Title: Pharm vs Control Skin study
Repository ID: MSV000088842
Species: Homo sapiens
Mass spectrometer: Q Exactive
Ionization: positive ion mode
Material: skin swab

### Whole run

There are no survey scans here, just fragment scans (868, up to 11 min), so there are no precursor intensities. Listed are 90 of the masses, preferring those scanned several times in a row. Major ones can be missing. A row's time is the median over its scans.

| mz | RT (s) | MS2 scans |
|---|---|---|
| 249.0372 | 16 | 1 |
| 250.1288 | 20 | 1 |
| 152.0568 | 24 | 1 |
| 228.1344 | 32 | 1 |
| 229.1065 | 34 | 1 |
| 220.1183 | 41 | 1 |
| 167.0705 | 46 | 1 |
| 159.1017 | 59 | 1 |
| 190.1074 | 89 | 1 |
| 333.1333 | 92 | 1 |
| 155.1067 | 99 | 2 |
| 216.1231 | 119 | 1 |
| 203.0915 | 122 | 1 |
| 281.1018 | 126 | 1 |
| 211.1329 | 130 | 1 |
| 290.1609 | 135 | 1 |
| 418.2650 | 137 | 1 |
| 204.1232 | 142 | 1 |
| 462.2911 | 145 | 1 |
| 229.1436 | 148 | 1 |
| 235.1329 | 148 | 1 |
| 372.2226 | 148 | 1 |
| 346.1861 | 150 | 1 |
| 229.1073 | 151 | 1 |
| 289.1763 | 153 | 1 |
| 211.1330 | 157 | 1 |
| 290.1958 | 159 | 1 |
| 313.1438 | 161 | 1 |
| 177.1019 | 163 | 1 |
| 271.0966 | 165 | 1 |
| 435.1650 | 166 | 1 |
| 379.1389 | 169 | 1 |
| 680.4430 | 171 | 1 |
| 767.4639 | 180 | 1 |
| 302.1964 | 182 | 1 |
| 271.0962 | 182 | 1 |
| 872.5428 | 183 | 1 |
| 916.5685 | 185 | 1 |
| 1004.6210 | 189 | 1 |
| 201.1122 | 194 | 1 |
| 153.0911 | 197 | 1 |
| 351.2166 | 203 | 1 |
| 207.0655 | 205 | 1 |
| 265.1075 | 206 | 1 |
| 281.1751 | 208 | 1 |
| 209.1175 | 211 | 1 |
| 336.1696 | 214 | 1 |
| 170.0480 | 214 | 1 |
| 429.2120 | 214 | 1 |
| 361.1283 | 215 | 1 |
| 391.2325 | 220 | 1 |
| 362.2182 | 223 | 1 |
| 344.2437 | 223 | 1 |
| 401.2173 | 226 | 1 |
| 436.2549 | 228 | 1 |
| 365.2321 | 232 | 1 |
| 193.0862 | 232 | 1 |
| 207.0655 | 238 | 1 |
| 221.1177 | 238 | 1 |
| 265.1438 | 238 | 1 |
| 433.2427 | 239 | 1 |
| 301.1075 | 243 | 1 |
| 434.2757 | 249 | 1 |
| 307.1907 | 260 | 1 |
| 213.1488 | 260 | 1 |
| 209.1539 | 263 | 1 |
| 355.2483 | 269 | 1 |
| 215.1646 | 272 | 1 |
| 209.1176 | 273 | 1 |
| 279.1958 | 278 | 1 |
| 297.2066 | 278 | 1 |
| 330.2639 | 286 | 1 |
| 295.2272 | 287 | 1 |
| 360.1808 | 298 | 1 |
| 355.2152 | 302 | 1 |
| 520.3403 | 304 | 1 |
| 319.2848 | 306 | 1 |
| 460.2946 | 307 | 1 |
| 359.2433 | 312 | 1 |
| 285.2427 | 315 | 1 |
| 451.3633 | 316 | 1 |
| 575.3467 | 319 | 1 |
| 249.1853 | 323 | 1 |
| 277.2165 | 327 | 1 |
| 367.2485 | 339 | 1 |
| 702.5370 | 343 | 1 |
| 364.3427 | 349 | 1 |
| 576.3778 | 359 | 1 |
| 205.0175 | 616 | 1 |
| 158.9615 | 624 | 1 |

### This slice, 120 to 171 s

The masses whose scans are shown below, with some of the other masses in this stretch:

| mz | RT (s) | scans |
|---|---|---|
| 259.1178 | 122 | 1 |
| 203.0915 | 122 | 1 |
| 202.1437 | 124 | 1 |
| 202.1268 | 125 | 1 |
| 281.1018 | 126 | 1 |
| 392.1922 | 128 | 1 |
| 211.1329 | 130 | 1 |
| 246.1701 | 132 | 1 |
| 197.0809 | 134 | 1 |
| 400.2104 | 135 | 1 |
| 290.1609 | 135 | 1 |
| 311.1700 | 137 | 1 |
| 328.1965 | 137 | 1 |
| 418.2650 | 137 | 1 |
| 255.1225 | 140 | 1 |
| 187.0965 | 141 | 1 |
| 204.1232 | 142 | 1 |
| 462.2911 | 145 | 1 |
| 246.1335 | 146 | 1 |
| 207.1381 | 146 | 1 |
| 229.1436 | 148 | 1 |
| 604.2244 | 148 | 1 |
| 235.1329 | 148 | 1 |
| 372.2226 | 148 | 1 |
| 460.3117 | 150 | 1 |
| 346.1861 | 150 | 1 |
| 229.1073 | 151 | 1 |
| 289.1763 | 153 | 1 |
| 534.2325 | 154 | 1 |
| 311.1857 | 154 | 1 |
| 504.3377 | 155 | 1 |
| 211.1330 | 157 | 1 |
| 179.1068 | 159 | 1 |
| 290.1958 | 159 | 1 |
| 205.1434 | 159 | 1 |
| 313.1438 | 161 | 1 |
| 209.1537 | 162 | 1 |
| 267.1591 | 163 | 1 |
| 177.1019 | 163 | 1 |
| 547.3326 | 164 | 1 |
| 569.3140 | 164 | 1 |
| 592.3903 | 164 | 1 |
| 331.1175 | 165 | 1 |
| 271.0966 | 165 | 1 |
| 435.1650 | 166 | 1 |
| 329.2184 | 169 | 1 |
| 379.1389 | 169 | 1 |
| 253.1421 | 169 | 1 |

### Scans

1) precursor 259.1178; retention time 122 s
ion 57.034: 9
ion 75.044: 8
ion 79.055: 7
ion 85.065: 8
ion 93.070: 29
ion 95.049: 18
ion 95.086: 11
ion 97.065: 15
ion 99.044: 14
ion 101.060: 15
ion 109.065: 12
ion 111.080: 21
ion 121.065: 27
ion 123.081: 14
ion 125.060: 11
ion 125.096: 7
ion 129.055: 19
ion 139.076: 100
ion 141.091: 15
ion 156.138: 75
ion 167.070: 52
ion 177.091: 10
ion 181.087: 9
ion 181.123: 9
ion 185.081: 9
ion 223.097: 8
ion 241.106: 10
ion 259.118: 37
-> Ion C12H19O6+, likely [M+H]+ of C12H18O6; structure open. A better scan would help confirm this. Estimated probability 0.77.
Peak formulas, by exact mass:
259.118 precursor
223.097 C12H15O4+ (loss of 2 H2O)
185.081 C9H13O4+ (loss of C3H6O2)
181.123 C11H17O2+ (loss of CH2O4)
181.087 C10H13O3+ (loss of C2H6O3)
177.091 C11H13O2+
167.070 C9H11O3+ (loss of C3H8O3)
141.091 C8H13O2+ (loss of C4H6O4)
139.076 C8H11O2+ (loss of C4H8O4)
129.055 C6H9O3+ (loss of C6H10O3)
125.096 C8H13O+ (loss of C4H6O5)
125.060 C7H9O2+ (loss of C5H10O4)
123.081 C8H11O+ (loss of C4H8O5)
121.065 C8H9O+ (loss of C4H10O5)
111.080 C7H11O+ (loss of C5H8O5)
109.065 C7H9O+ (loss of C5H10O5)
101.060 C5H9O2+ (loss of C7H10O4)
99.044 C5H7O2+ (loss of C7H12O4)
97.065 C6H9O+ (loss of C6H10O5)
95.086 C7H11+ (loss of C5H8O6)
95.049 C6H7O+ (loss of C6H12O5)
93.070 C7H9+ (loss of C5H10O6)
85.065 C5H9O+ (loss of C7H10O5)
79.055 C6H7+ (loss of C6H12O6)
75.044 C3H7O2+ (loss of C9H12O4)
57.034 C3H5O+

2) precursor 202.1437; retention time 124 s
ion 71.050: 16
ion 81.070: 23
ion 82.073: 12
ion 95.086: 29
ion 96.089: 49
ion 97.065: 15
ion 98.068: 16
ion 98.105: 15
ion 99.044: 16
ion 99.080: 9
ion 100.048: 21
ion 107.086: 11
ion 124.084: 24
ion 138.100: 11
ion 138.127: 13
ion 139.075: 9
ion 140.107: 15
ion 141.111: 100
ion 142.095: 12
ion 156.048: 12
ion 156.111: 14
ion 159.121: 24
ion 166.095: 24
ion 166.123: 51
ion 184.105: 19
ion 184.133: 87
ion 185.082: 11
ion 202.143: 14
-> Best ion formula, uncertain: C10H20NO3+. Some main peaks are unassigned, so the spectrum may be mixed.

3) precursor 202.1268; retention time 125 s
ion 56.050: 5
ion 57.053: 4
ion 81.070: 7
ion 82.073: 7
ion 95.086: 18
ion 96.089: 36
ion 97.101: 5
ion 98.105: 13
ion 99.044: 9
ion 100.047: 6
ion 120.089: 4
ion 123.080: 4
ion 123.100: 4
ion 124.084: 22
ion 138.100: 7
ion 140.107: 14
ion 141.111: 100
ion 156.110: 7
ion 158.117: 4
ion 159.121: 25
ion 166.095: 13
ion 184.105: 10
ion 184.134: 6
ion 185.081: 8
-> Ion formula C9H17N2O3+; adduct and structure open. The selected precursor is its M+1 isotope peak.

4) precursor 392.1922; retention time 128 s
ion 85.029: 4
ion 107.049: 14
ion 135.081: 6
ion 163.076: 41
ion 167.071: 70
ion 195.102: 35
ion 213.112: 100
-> Tentatively Dihydrosyringin, COc1cc(CCCO)cc(OC)c1OC1OC(CO)C(O)C(O)C1O or a related isomer (C17H26O9, [M+NH4]+). Estimated probability 0.60. Class: Organooxygen compounds.
Peak formulas, by exact mass:
213.112 C11H17O4+ (loss of C6H13NO5)
195.102 C11H15O3+ (loss of C6H15NO6)
167.071 C9H11O3+
163.076 C10H11O2+
135.081 C9H11O+
107.049 C7H7O+
85.029 C4H5O2+

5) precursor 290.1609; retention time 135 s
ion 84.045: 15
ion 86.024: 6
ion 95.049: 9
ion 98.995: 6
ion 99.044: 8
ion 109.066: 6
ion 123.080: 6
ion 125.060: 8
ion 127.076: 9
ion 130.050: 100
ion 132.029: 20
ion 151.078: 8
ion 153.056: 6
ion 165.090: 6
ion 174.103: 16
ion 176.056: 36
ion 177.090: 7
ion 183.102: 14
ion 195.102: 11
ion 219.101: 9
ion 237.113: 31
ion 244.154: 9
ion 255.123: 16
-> Ion C13H24NO6+, likely [M+H]+ of C13H23NO6; structure open. Estimated probability 0.80. Class: Carboxylic acids and derivatives.
Peak formulas, by exact mass:
255.123 C13H19O5+ (loss of H2O + NH3)
244.154 C12H22NO4+ (loss of CH2O2)
237.113 C13H17O4+ (loss of 2 H2O + NH3)
219.101 C13H15O3+
195.102 C11H15O3+
183.102 C10H15O3+ (loss of C3H9NO3)
177.090 C11H13O2+
176.056 C6H10NO5+ (loss of C7H14O)
165.090 C10H13O2+
132.029 C4H6NO4+ (loss of C9H18O2)
130.050 C5H8NO3+ (loss of C8H16O3)
127.076 C7H11O2+ (loss of C6H13NO4)
125.060 C7H9O2+ (loss of C6H15NO4)
123.080 C8H11O+ (loss of C5H13NO5)
109.066 C7H9O+ (loss of C6H15NO5)
99.044 C5H7O2+ (loss of C8H17NO4)
95.049 C6H7O+ (loss of C7H17NO5)
86.024 C3H4NO2+
84.045 C4H6NO+

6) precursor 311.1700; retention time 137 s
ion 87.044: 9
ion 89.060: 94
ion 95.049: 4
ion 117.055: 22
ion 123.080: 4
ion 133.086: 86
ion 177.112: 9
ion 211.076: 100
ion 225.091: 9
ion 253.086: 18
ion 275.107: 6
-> Ion C13H27O8+, likely [M+H]+ of C13H26O8; structure open. Estimated probability 0.80.
Peak formulas, by exact mass:
177.112 C8H17O4+ (loss of C5H10O4)
133.086 C6H13O3+ (loss of C7H14O5)
123.080 C8H11O+
117.055 C5H9O3+ (loss of C8H18O5)
95.049 C6H7O+
89.060 C4H9O2+
87.044 C4H7O2+

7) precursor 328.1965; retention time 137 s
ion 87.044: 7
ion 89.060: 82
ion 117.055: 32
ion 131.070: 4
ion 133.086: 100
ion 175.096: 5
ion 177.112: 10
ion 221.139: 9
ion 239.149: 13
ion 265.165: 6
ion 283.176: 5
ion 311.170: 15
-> Comes out with scan 6, and the two masses fit one molecule, C13H26O8, as [M+H]+ there and [M+NH4]+ here. Tentatively O=COCCOCCOCCOCCOCCOCCO or a related isomer (C13H26O8, [M+NH4]+). Estimated probability 0.51.
Ranked candidates for C13H26O8 [M+NH4]+:
O=COCCOCCOCCOCCOCCOCCO: 0.35
COC(=O)COCCOCCOCCOCCOCCO: 0.04
other: 0.61
Peak formulas, by exact mass:
311.170 C13H27O8+ (loss of NH3)
283.176 C12H27O7+ (loss of CH3NO)
265.165 C12H25O6+ (loss of CH5NO2)
239.149 C10H23O6+ (loss of C3H7NO2)
221.139 C10H21O5+ (loss of C3H9NO3)
177.112 C8H17O4+ (loss of C5H13NO4)
175.096 C8H15O4+
133.086 C6H13O3+ (loss of C7H17NO5)
131.070 C6H11O3+
117.055 C5H9O3+
89.060 C4H9O2+
87.044 C4H7O2+

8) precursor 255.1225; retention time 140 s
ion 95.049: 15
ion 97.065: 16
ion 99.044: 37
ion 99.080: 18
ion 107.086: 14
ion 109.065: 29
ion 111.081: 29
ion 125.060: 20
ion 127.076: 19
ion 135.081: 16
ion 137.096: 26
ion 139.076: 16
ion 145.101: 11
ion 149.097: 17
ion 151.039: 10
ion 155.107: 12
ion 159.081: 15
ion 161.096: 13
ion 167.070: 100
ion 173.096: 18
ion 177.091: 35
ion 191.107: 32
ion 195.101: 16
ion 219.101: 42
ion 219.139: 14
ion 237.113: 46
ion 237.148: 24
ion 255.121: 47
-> Ion formula C13H19O5+; adduct and structure open. A better scan would help confirm this. Estimated probability 0.94.
Peak formulas, by exact mass:
255.121 precursor
237.113 C13H17O4+ (loss of H2O)
219.101 C13H15O3+ (loss of 2 H2O)
195.101 C11H15O3+ (loss of C2H4O2)
191.107 C12H15O2+ (loss of CH2O2 + H2O)
177.091 C11H13O2+ (loss of C2H6O3)
173.096 C12H13O+
167.070 C9H11O3+ (loss of C4H8O2)
161.096 C11H13O+ (loss of C2H6O4)
159.081 C11H11O+
155.107 C9H15O2+ (loss of C4H4O3)
151.039 C8H7O3+ (loss of C5H12O2)
149.097 C10H13O+ (loss of C3H6O4)
145.101 C11H13+ (loss of C2H6O5)
139.076 C8H11O2+ (loss of C5H8O3)
137.096 C9H13O+ (loss of C4H6O4)
135.081 C9H11O+ (loss of C4H8O4)
127.076 C7H11O2+ (loss of C6H8O3)
125.060 C7H9O2+ (loss of C6H10O3)
111.081 C7H11O+ (loss of C6H8O4)
109.065 C7H9O+ (loss of C6H10O4)
107.086 C8H11+ (loss of C5H8O5)
99.080 C6H11O+ (loss of C7H8O4)
99.044 C5H7O2+ (loss of C8H12O3)
97.065 C6H9O+ (loss of C7H10O4)
95.049 C6H7O+ (loss of C7H12O4)

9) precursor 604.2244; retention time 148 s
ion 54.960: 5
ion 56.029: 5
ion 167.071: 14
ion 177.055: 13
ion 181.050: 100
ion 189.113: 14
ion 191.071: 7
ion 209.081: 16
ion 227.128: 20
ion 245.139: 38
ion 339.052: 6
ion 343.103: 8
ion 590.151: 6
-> Tentatively COc1cc(C(=O)OCC2OC(OC(CO)C(O)c3cc(OC)c(O)c(OC)c3)C(O)C(O)C2O)cc(OC)c1O or a related isomer (C26H34O15, [M+NH4]+). Estimated probability 0.51. Class: Tannins.
Ranked candidates for C26H34O15 [M+NH4]+:
COc1cc(C(=O)OCC2OC(OC(CO)C(O)c3cc(OC)c(O)c(OC)c3)C(O)C(O)C2O)cc(OC)c1O: 0.34
COc1cc(C(=O)OCC2OC(Oc3c(OC)cc(C(O)C(O)CO)cc3OC)C(O)C(O)C2O)cc(OC)c1O (in silico): 0.04
other: 0.62
Peak formulas, by exact mass:
343.103 C15H19O9+
245.139 C12H21O5+
227.128 C12H19O4+
209.081 C11H13O4+
191.071 C11H11O3+
189.113 C9H17O4+
181.050 C9H9O4+
177.055 C10H9O3+
167.071 C9H11O3+

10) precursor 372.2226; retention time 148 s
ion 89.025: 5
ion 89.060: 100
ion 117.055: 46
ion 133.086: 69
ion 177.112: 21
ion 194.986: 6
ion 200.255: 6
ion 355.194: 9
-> Likely COC(=O)COCCOCCOCCOCCOCCOCCO (C15H30O9, [M+NH4]+). Estimated probability 0.71. Class: Carboxylic acids and derivatives.
Ranked candidates for C15H30O9 [M+NH4]+:
COC(=O)COCCOCCOCCOCCOCCOCCO: 0.71
O=C(O)CCOCCOCCOCCOCCOCCOCCO: 0.05
other: 0.24
Peak formulas, by exact mass:
177.112 C8H17O4+ (loss of C7H17NO5)
133.086 C6H13O3+
117.055 C5H9O3+
89.060 C4H9O2+

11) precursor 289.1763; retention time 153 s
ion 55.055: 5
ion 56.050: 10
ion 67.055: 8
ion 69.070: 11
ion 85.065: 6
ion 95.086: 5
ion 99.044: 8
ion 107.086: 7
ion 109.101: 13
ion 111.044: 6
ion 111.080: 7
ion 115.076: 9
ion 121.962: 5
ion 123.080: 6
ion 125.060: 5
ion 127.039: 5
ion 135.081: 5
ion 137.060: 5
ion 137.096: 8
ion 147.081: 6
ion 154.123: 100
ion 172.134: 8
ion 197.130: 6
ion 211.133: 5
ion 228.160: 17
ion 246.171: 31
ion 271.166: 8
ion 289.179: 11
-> Ion C13H25N2O5+, likely [M+H]+ of C13H24N2O5; structure open. Estimated probability 0.87.
Peak formulas, by exact mass:
289.179 precursor
271.166 C13H23N2O4+ (loss of H2O)
246.171 C12H24NO4+ (loss of HNCO)
228.160 C12H22NO3+ (loss of CH3NO2)
211.133 C12H19O3+ (loss of CH6N2O2)
197.130 C10H17N2O2+ (loss of C3H8O3)
172.134 C9H18NO2+ (loss of C4H7NO3)
154.123 C9H16NO+ (loss of C4H9NO4)
147.081 C10H11O+
137.096 C9H13O+ (loss of C4H12N2O4)
137.060 C8H9O2+
135.081 C9H11O+
127.039 C6H7O3+ (loss of C7H18N2O2)
125.060 C7H9O2+ (loss of C6H16N2O3)
123.080 C8H11O+ (loss of C5H14N2O4)
115.076 C6H11O2+ (loss of C7H14N2O3)
111.080 C7H11O+ (loss of C6H14N2O4)
111.044 C6H7O2+ (loss of C7H18N2O3)
109.101 C8H13+ (loss of C5H12N2O5)
107.086 C8H11+ (loss of C5H14N2O5)
99.044 C5H7O2+ (loss of C8H18N2O3)
95.086 C7H11+ (loss of C6H14N2O5)
85.065 C5H9O+
69.070 C5H9+
67.055 C5H7+
56.050 C3H6N+
55.055 C4H7+

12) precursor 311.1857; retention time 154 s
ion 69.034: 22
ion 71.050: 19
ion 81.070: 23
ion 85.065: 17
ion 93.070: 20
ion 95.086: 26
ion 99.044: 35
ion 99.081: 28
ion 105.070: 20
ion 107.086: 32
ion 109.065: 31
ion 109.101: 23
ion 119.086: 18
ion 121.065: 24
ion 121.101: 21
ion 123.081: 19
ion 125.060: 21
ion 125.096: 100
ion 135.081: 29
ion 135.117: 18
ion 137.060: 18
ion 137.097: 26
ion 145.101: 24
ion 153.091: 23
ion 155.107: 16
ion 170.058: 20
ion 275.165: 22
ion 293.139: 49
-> Ion formula C17H27O5+; adduct and structure open. A better scan would help confirm this. Estimated probability 0.93.
Peak formulas, by exact mass:
275.165 C17H23O3+ (loss of 2 H2O)
170.058 C8H10O4+•
155.107 C9H15O2+ (loss of C8H12O3)
153.091 C9H13O2+ (loss of C8H14O3)
145.101 C11H13+ (loss of C6H14O5)
137.097 C9H13O+ (loss of C8H14O4)
137.060 C8H9O2+ (loss of C9H18O3)
135.117 C10H15+ (loss of C7H12O5)
135.081 C9H11O+ (loss of C8H16O4)
125.096 C8H13O+ (loss of C9H14O4)
125.060 C7H9O2+ (loss of C10H18O3)
123.081 C8H11O+ (loss of C9H16O4)
121.101 C9H13+ (loss of C8H14O5)
121.065 C8H9O+ (loss of C9H18O4)
119.086 C9H11+ (loss of C8H16O5)
109.101 C8H13+
109.065 C7H9O+
107.086 C8H11+
105.070 C8H9+
99.081 C6H11O+
99.044 C5H7O2+
95.086 C7H11+
93.070 C7H9+
85.065 C5H9O+
81.070 C6H9+
71.050 C4H7O+
69.034 C4H5O+

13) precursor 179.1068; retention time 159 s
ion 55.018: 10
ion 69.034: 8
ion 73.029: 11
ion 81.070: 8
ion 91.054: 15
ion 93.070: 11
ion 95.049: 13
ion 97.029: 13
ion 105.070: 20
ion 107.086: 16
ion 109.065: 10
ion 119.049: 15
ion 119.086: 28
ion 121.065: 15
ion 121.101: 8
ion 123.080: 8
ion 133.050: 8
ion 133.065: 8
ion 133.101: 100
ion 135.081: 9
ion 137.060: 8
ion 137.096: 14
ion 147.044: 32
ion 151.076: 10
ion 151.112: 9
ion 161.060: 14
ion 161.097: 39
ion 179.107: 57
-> Ion C11H15O2+, likely [M+H]+ of C11H14O2; structure open. Estimated probability 0.75.
Ranked candidates:
Loliolide, CC1(C)CC(O)CC2(C)OC(=O)C=C12 as [M+H-H2O]+: 0.19
4a,7-dimethyl-6,8a-dihydro-5H-chromen-2-one, CC1=CC2OC(=O)C=CC2(C)CC1 as [M+H]+: 0.04
other: 0.77
Peak formulas, by exact mass:
179.107 precursor
161.097 C11H13O+ (loss of H2O)
151.112 C10H15O+ (loss of CO)
151.076 C9H11O2+ (loss of C2H4)
137.096 C9H13O+ (loss of C2H2O)
137.060 C8H9O2+ (loss of C3H6)
135.081 C9H11O+ (loss of C2H4O)
133.101 C10H13+ (loss of CH2O2)
133.065 C9H9O+ (loss of C2H6O)
123.080 C8H11O+ (loss of C3H4O)
121.101 C9H13+ (loss of C2H2O2)
121.065 C8H9O+ (loss of C3H6O)
119.086 C9H11+ (loss of C2H4O2)
119.049 C8H7O+ (loss of C3H8O)
109.065 C7H9O+ (loss of C4H6O)
107.086 C8H11+ (loss of C3H4O2)
105.070 C8H9+ (loss of C3H6O2)
97.029 C5H5O2+ (loss of C6H10)
95.049 C6H7O+ (loss of C5H8O)
93.070 C7H9+ (loss of C4H6O2)
91.054 C7H7+ (loss of C4H8O2)
81.070 C6H9+ (loss of C5H6O2)
73.029 C3H5O2+ (loss of C8H10)
69.034 C4H5O+ (loss of C7H10O)
55.018 C3H3O+ (loss of C8H12O)

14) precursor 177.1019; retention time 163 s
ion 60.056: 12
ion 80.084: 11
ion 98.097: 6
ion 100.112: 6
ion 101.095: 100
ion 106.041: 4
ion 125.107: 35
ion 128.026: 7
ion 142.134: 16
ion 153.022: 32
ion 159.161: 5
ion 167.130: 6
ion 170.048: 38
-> Small ions: 142.134 C7H16N3+, 125.107 C7H13N2+, 100.112 C6H14N+, 98.097 C6H12N+.

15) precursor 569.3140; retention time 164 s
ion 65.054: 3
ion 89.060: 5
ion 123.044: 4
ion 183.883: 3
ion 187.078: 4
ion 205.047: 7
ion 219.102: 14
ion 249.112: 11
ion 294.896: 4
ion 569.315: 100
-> Likely dodecaethylene glycol, OCCOCCOCCOCCOCCOCCOCCOCCOCCOCCOCCOCCO (C24H50O13, [M+Na]+). Estimated probability 0.78. Class: Organooxygen compounds. This ion alone may not settle the call.
Peak formulas, by exact mass:
569.315 precursor
249.112 C14H17O4+
219.102 C13H15O3+
123.044 C7H7O2+
89.060 C4H9O2+

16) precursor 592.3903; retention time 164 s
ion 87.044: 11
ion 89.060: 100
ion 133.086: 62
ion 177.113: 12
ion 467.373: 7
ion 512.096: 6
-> Ion C26H58NO13+, likely [M+NH4]+ of C26H54O13; structure open. Estimated probability 0.75. Class: Organooxygen compounds.
Ranked candidates for C26H54O13 [M+NH4]+:
CCOCCOCCOCCOCCOCCOCCOCCOCCOCCOCCOCCOCCO: 0.43
OCCOCCOCCOCCOCCOCCCCOCCOCCOCCOCCOCCOCCO: 0.05
other: 0.52
Peak formulas, by exact mass:
177.113 C8H17O4+
133.086 C6H13O3+
89.060 C4H9O2+
87.044 C4H7O2+

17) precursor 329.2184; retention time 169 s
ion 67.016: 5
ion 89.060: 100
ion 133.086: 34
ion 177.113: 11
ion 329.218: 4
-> Ion C15H29N4O4+, likely [M+H]+ of C15H28N4O4; structure open. Estimated probability 0.92. Class: Carboxylic acids and derivatives. A better scan would help confirm this.

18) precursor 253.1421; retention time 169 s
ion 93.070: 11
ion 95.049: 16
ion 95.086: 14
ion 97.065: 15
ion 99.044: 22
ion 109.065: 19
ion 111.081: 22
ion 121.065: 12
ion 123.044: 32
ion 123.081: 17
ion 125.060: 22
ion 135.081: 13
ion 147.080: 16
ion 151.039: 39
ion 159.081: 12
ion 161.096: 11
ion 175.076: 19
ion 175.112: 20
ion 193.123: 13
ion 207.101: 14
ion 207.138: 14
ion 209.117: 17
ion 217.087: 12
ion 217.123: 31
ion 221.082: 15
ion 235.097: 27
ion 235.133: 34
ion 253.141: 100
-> Precursor loses CH2O2 to 207.138, C2H6O to 207.101. Small ions: 147.080 C10H11O+, 135.081 C9H11O+, 125.060 C7H9O2+, 123.081 C8H11O+, 123.044 C7H7O2+, 121.065 C8H9O+, 111.081 C7H11O+, 109.065 C7H9O+, 99.044 C5H7O2+, 97.065 C6H9O+, 95.086 C7H11+, 95.049 C6H7O+, 93.070 C7H9+.

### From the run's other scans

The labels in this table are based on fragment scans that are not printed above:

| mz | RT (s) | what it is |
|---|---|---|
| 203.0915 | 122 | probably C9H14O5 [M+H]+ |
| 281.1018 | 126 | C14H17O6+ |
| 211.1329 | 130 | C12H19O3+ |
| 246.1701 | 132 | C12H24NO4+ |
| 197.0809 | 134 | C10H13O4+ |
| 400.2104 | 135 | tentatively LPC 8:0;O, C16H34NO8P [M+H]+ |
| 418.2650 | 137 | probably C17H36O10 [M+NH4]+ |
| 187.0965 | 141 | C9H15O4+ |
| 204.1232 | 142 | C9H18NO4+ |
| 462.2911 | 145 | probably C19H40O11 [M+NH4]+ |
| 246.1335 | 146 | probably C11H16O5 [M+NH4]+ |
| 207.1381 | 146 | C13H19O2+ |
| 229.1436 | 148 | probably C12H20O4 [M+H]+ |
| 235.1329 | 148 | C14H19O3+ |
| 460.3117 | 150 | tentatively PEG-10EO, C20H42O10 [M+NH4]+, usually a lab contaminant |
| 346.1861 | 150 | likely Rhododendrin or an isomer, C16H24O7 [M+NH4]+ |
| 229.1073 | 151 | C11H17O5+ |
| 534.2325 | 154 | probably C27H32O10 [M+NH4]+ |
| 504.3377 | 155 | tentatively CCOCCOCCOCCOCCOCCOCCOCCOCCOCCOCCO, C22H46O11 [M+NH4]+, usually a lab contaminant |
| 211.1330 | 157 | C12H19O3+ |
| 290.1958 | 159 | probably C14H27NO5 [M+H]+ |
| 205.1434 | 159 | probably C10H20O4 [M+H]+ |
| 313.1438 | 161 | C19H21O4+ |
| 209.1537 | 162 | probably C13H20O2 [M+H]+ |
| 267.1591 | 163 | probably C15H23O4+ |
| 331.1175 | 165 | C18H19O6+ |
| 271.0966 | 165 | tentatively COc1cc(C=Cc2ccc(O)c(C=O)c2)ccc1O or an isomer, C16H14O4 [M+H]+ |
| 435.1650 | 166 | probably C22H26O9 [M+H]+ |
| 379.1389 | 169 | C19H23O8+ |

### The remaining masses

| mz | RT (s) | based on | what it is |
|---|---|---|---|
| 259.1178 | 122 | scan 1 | probably C12H18O6 [M+H]+ |
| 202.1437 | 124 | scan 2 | tentatively C10H20NO3+ (the spectrum may be mixed) |
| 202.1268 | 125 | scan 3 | perhaps an isotope peak of C9H17N2O3+ |
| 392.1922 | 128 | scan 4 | tentatively Dihydrosyringin or an isomer, C17H26O9 [M+NH4]+ |
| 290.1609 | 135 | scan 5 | probably C13H23NO6 [M+H]+ |
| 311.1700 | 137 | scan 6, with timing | probably [M+H]+ of the molecule that gives 328.1965 (tentatively O=COCCOCCOCCOCCOCCOCCO or an isomer), usually a lab contaminant |
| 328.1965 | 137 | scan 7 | tentatively O=COCCOCCOCCOCCOCCOCCO or an isomer, C13H26O8 [M+NH4]+, usually a lab contaminant |
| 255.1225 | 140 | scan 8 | probably C13H19O5+ |
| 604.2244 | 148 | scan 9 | tentatively COc1cc(C(=O)OCC2OC(OC(CO)C(O)c3cc(OC)c(O)c(OC)c3)C(O)C(O)C2O)cc(OC)c1O or an isomer, C26H34O15 [M+NH4]+ |
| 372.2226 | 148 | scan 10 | likely COC(=O)COCCOCCOCCOCCOCCOCCO, C15H30O9 [M+NH4]+, usually a lab contaminant |
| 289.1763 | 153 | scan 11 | probably C13H24N2O5 [M+H]+ |
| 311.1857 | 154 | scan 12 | probably C17H27O5+ |
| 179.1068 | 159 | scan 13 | probably C11H14O2 [M+H]+ |
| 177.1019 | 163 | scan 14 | unlabelled |
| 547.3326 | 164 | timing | probably [M+H]+ of the molecule that gives 569.3140 (likely dodecaethylene glycol), usually a lab contaminant |
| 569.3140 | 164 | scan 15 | likely dodecaethylene glycol, C24H50O13 [M+Na]+, usually a lab contaminant |
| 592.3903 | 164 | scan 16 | probably C26H54O13 [M+NH4]+, in a PEG-type series, so probably a contaminant |
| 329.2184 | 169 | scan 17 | probably C15H28N4O4 [M+H]+ |
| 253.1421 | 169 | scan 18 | unlabelled |

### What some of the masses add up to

- At 137 s, 2 masses probably come from one molecule, tentatively O=COCCOCCOCCOCCOCCOCCO or an isomer (C13H26O8), usually a lab contaminant: 328.1965 [M+NH4]+ and 311.1700 [M+H]+.
- At 164 s, 2 masses probably come from one molecule, likely dodecaethylene glycol (C24H50O13), usually a lab contaminant: 569.3140 [M+Na]+ and 547.3326 [M+H]+.